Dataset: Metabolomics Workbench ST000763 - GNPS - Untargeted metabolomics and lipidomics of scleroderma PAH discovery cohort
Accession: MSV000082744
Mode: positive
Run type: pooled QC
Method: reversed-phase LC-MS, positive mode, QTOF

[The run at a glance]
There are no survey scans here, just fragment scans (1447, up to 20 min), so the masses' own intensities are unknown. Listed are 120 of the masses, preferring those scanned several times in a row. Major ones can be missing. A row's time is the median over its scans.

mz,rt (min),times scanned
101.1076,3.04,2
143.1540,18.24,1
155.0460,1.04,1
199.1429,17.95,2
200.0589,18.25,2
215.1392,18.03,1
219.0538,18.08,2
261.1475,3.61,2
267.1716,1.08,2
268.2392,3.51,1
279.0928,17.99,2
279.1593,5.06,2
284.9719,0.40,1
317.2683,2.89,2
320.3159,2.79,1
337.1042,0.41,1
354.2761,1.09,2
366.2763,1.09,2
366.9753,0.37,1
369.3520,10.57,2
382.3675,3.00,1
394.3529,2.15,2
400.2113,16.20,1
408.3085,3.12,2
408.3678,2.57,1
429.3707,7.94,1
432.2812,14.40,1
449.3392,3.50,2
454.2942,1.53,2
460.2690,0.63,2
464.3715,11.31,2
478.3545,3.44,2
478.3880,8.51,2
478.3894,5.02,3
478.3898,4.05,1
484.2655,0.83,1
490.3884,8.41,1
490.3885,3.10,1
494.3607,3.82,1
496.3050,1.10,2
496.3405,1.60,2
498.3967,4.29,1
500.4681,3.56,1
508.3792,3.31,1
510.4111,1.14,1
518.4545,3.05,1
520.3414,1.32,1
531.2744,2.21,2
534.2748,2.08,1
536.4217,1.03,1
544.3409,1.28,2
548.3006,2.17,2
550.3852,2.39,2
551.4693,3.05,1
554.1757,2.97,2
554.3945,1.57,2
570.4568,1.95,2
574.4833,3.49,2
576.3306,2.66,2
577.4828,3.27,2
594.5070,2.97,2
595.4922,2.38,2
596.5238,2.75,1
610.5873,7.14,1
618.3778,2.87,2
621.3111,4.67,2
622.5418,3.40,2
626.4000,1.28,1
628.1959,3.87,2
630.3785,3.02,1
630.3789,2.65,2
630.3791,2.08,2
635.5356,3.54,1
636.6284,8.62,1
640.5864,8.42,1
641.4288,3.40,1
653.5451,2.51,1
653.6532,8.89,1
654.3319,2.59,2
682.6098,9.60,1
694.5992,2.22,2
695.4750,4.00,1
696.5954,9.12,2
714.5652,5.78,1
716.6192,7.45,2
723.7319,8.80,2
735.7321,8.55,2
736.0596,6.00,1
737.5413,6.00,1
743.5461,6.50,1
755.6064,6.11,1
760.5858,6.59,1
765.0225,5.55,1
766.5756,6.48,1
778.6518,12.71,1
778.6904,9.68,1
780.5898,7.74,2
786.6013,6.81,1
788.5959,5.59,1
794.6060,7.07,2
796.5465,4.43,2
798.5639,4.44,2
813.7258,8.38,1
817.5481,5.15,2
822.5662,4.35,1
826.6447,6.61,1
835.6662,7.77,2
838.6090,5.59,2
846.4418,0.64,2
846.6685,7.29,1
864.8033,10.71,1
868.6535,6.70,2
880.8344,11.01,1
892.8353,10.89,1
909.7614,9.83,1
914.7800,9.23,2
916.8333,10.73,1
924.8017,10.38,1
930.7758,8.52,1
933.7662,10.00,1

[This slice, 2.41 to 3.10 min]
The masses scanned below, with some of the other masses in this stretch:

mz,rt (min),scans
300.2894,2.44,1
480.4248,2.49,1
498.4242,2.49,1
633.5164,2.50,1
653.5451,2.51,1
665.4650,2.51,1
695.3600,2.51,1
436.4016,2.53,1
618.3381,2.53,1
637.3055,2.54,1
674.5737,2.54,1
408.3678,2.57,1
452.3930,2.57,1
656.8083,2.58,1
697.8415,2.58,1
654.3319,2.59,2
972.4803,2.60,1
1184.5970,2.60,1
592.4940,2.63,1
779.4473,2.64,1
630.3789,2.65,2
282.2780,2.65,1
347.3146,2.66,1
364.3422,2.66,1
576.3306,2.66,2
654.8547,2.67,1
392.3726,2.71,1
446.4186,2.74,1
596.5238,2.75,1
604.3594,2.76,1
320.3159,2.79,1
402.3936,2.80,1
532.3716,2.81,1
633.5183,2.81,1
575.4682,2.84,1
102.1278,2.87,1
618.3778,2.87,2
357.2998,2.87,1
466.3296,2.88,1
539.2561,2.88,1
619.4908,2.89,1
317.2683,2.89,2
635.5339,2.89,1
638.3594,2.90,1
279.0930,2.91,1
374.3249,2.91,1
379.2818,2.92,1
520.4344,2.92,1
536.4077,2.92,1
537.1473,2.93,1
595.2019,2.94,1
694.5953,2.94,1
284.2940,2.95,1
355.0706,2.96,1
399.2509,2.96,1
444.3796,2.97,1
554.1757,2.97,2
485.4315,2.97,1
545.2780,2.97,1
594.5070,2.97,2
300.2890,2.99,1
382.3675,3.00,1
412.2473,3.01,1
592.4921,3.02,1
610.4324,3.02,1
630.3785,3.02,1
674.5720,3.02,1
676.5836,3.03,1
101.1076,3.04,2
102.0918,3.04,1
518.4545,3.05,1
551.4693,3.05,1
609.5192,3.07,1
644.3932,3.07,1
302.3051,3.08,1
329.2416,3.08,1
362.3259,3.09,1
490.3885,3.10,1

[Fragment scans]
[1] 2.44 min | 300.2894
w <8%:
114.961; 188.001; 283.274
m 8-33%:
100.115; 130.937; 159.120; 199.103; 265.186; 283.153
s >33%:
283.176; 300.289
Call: Ion formula C18H38NO2+; adduct and structure open.

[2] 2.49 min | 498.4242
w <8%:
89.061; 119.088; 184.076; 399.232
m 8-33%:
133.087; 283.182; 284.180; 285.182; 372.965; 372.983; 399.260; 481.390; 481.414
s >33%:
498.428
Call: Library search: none. No formula scored well. Small ions: 133.087 C6H13O3+, 89.061 C4H9O2+. Possible markers: 133.087 (polyethylene glycol unit), 89.061 (polyethylene glycol unit).

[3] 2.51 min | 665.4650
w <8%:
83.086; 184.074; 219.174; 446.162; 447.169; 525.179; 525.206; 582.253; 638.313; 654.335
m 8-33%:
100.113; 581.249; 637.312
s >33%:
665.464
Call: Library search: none. No formula scored well. Small ions: 100.113 C6H14N+, 83.086 C6H11+.

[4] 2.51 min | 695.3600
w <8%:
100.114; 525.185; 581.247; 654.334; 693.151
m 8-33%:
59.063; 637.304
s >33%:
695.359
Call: Tentative composition C35H57N2O8P2+. Another ion of the same compound would help confirm this.
Peak formulas, by exact mass: 695.359 C35H57N2O8P2+ precursor | 654.334 C33H54NO8P2+ (C2H3N lost) | 637.304 C33H51O8P2+ (C2H6N2 lost) | 581.247 C29H43O8P2+ (C6H14N2 lost) | 525.185 C25H35O8P2+ (C10H22N2 lost)

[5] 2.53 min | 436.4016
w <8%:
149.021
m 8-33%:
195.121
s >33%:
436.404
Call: Tentative composition C24H54NO5+. A better scan would help confirm this.

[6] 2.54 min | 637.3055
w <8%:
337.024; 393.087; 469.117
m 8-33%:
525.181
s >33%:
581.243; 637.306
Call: Tentative composition C33H51O8P2+. Another ion of the same compound would help confirm this.
Peak formulas, by exact mass: 637.306 C33H51O8P2+ precursor | 581.243 C29H43O8P2+ (C4H8 lost) | 525.181 C25H35O8P2+ (C8H16 lost) | 469.117 C21H27O8P2+ (C12H24 lost) | 393.087 C15H23O8P2+ | 337.024 C11H15O8P2+

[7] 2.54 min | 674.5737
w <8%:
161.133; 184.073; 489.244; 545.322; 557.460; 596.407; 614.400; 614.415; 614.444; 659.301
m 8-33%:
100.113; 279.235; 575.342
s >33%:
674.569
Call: Tentative composition C42H76NO5+. A better scan would help confirm this.

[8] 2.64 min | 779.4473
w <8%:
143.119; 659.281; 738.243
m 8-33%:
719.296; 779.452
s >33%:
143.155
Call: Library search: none. No formula scored well. Small ions: 143.155 C8H19N2+, 143.119 C7H15N2O+.

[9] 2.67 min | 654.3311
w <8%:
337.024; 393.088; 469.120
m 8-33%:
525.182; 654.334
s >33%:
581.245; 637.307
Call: Tentatively CC(C)(C)c1ccc(OP2(=O)OCC3(CO2)COP(=O)(Oc2ccc(C(C)(C)C)cc2C(C)(C)C)OC3)c(C(C)(C)C)c1 (C33H50O8P2, [M+NH4]+).
Peak formulas, by exact mass: 654.334 C33H54NO8P2+ precursor | 637.307 C33H51O8P2+ (NH3 lost) | 581.245 C29H43O8P2+ (C4H11N lost) | 525.182 C25H35O8P2+ (C8H19N lost)
Chance of each structure for C33H50O8P2 [M+NH4]+: CC(C)(C)c1ccc(OP2(=O)OCC3(CO2)COP(=O)(Oc2ccc(C(C)(C)C)cc2C(C)(C)C)OC3)c(C(C)(C)C)c1: 63% | not listed: 37%

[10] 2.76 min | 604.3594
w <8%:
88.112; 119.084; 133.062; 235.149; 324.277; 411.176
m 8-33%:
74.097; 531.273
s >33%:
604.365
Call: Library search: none. Tentative formulas, best first: C32H50N3O8+, score 0.08. Small ions: 88.112 C5H14N+, 74.097 C4H12N+.

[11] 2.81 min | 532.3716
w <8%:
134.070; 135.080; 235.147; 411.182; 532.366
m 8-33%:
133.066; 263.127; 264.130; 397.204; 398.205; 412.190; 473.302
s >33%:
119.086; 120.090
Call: Ion C26H56NNaO6P+, likely [M+Na]+ of C26H56NO6P; structure open. A better scan would help confirm this.
Peak formulas, by exact mass: 473.302 C23H47NaO6P+ (C3H9N lost) | 135.080 C9H11O+ | 133.066 C9H9O+ | 119.086 C9H11+

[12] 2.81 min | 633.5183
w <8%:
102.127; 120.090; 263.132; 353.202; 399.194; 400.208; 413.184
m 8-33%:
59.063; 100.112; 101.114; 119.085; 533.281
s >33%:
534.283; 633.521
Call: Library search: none. No formula scored well. Small ions: 119.085 C9H11+, 102.127 C6H16N+, 100.112 C6H14N+.

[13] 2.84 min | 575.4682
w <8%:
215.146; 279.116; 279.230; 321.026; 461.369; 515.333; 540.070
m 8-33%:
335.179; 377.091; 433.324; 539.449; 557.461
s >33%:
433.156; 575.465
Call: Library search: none. No formula scored well. Neutral losses: H2O to 557.461, 2 H2O to 539.449.

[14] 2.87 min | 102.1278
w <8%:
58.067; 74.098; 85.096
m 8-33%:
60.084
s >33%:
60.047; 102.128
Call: Tentative composition C6H16N+.

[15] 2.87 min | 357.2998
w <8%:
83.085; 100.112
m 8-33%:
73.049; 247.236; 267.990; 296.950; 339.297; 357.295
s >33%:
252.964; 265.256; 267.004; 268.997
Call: Ion formula C21H41O4+; adduct and structure open.

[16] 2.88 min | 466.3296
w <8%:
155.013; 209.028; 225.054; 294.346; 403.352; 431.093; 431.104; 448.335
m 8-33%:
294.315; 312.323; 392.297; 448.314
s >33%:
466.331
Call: Ion formula C23H49NO6P+; adduct and structure open. A better scan would help confirm this.

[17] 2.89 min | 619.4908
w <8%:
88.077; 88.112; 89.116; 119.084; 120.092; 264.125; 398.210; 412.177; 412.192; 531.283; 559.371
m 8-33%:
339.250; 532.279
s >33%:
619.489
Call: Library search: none. No formula scored well. Small ions: 88.112 C5H14N+, 88.077 C4H10NO+.

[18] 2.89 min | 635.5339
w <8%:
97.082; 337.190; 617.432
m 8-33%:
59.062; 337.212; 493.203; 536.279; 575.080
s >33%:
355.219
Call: Tentative composition C38H71N2O5+. Another ion of the same compound would help confirm this.

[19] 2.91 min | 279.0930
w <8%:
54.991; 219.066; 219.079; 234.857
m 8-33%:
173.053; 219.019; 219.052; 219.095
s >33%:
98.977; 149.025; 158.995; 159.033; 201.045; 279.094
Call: Ion formula C18H16OP+; adduct and structure open. Much of the strong signal is not assigned to this ion.

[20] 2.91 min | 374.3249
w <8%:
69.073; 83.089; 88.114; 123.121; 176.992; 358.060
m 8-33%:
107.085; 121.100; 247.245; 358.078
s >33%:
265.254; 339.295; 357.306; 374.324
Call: Tentative composition C21H44NO4+. Another ion of the same compound would help confirm this. Much of the strong signal is not assigned to this ion.

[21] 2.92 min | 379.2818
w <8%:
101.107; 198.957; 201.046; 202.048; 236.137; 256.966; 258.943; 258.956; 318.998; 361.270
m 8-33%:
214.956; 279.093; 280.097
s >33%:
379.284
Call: Ion formula C21H40NaO4+; adduct and structure open. Another ion of the same compound would help confirm this.

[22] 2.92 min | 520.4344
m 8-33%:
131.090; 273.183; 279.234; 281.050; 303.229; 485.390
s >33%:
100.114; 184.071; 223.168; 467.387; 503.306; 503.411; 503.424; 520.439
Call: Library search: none. No formula scored well. Neutral losses: NH3 to 503.411.

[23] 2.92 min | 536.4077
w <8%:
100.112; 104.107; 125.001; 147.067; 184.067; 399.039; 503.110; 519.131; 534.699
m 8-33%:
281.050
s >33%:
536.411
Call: Reads as siloxane background ion.

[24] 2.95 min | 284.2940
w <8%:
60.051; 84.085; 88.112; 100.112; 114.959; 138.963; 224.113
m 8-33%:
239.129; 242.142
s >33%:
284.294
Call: Ion C18H38NO+, likely [M+H]+ of C18H37NO; structure open.

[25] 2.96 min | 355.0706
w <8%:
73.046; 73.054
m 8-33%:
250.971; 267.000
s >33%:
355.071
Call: Reads as siloxane background ion.

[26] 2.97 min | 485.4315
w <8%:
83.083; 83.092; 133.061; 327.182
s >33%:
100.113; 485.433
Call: Tentative composition C28H57N2O4+. A better scan would help confirm this.
Peak formulas, by exact mass: 485.433 C28H57N2O4+ precursor | 100.113 C6H14N+

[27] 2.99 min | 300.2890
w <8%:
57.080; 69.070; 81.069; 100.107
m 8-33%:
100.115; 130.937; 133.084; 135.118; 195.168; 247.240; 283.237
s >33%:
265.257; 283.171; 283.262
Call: Ion formula C18H38NO2+; adduct and structure open. A better scan would help confirm this.

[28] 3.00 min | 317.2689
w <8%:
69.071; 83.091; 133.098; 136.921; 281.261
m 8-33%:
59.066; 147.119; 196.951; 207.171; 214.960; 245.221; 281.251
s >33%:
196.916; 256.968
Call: Ion C18H37O4+, likely [M+H]+ of C18H36O4; structure open. Much of the strong signal is not assigned to this ion.

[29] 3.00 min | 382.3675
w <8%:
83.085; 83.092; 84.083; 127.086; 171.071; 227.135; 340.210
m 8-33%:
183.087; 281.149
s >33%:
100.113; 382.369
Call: Tentative composition C24H48NO2+. A better scan would help confirm this.
Peak formulas, by exact mass: 382.369 C24H48NO2+ precursor | 100.113 C6H14N+ | 83.085 C6H11+

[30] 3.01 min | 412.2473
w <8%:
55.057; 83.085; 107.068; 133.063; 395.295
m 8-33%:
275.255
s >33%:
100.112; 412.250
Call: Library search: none. No formula scored well. Small ions: 100.112 C6H14N+, 83.085 C6H11+.

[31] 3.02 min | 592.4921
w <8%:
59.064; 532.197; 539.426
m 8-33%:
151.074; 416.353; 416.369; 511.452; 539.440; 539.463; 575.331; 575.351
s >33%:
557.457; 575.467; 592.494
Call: Tentative composition C36H66NO5+.
Peak formulas, by exact mass: 592.494 C36H66NO5+ precursor | 575.467 C36H63O5+ (NH3 lost) | 557.457 C36H61O4+ (H2O + NH3 lost) | 511.452 C35H59O2+ | 416.369 C28H48O2+• | 416.353 C27H46NO2+ (C9H20O3 lost)

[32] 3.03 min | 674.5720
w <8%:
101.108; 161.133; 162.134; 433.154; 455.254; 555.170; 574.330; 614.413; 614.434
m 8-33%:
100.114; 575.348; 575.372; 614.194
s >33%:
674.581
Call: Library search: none. No formula scored well. Small ions: 161.133 C12H17+, 101.108 C5H13N2+.

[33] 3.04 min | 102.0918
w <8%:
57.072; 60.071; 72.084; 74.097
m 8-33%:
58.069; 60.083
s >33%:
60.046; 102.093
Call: Tentative composition C5H12NO+.

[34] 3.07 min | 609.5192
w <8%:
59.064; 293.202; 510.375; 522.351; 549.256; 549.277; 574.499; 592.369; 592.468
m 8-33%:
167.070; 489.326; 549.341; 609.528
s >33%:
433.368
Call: Tentative composition C36H69N2O5+. A better scan would help confirm this.
Peak formulas, by exact mass: 609.528 C36H69N2O5+ precursor | 433.368 C28H49O3+ (C8H20N2O2 lost) | 167.070 C9H11O3+

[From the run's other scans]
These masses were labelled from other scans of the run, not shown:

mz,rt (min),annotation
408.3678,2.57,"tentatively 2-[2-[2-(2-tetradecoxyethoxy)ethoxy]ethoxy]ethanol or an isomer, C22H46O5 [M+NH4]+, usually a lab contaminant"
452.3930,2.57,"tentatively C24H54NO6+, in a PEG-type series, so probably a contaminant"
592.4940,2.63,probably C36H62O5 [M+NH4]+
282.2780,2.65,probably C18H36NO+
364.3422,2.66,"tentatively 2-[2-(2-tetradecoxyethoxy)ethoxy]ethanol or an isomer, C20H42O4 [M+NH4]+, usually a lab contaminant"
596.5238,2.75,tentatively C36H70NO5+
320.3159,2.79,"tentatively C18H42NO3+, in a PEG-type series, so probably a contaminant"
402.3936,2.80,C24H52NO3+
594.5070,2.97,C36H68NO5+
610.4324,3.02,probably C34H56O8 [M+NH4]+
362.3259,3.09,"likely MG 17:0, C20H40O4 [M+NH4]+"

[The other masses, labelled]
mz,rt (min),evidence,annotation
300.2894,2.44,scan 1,probably C18H38NO2+
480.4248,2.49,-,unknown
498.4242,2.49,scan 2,unknown
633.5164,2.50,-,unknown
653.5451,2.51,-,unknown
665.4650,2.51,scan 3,unknown
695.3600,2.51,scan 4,tentatively C35H57N2O8P2+
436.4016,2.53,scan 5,tentatively C24H54NO5+
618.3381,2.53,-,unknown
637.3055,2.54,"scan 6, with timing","probably [M+H]+ of the molecule that gives 654.3319 (C33H50O8P2), usually a lab contaminant"
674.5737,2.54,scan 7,tentatively C42H76NO5+
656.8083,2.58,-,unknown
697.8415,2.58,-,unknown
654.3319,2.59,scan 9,"tentatively CC(C)(C)c1ccc(OP2(=O)OCC3(CO2)COP(=O)(Oc2ccc(C(C)(C)C)cc2C(C)(C)C)OC3)c(C(C)(C)C)c1, C33H50O8P2 [M+NH4]+, usually a lab contaminant"
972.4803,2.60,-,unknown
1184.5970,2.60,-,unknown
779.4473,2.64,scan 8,unknown
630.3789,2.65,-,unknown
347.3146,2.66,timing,"probably [M+H]+ of the molecule that gives 364.3422 (tentatively 2-[2-(2-tetradecoxyethoxy)ethoxy]ethanol or an isomer), usually a lab contaminant"
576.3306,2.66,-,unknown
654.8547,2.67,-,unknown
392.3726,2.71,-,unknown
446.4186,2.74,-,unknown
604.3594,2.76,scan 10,unknown
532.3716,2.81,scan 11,probably C26H56NO6P [M+Na]+
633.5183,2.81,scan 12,unknown
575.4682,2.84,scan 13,unknown
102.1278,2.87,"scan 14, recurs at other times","tentatively C6H16N+ (perhaps background, or a peak's tail)"
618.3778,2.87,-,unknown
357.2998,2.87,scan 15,probably C21H41O4+
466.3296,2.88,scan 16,probably C23H49NO6P+
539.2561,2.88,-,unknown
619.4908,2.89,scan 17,unknown
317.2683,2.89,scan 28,probably C18H36O4 [M+H]+ (the spectrum may be mixed)
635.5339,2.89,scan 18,tentatively C38H71N2O5+
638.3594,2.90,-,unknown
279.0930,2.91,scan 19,probably C18H16OP+ (the spectrum may be mixed)
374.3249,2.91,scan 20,tentatively C21H44NO4+ (the spectrum may be mixed)
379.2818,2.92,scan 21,probably C21H40NaO4+
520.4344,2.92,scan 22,unknown
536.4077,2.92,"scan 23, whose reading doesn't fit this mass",unknown
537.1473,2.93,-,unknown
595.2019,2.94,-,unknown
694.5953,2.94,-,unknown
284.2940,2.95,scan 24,probably C18H37NO [M+H]+
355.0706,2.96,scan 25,probably a siloxane background ion
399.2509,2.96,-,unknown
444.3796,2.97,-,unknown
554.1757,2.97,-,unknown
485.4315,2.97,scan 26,tentatively C28H57N2O4+
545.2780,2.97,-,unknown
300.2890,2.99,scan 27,probably C18H38NO2+
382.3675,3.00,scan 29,tentatively C24H48NO2+
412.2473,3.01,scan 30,unknown
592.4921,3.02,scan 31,tentatively C36H66NO5+
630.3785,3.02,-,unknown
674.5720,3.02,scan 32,unknown
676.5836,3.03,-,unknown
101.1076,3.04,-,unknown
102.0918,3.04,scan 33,tentatively C5H12NO+
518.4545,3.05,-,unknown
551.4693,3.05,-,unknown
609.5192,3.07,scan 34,tentatively C36H69N2O5+
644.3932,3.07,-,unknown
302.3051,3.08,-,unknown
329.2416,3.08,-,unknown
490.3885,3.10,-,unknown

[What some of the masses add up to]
- At 2.59 min, 2 masses probably come from one molecule, tentatively CC(C)(C)c1ccc(OP2(=O)OCC3(CO2)COP(=O)(Oc2ccc(C(C)(C)C)cc2C(C)(C)C)OC3)c(C(C)(C)C)c1 (C33H50O8P2), usually a lab contaminant: 654.3319 [M+NH4]+ and 637.3055 [M+H]+.
- At 2.66 min, 2 masses probably come from one molecule, tentatively 2-[2-(2-tetradecoxyethoxy)ethoxy]ethanol or an isomer (C20H42O4), usually a lab contaminant: 364.3422 [M+NH4]+ and 347.3146 [M+H]+.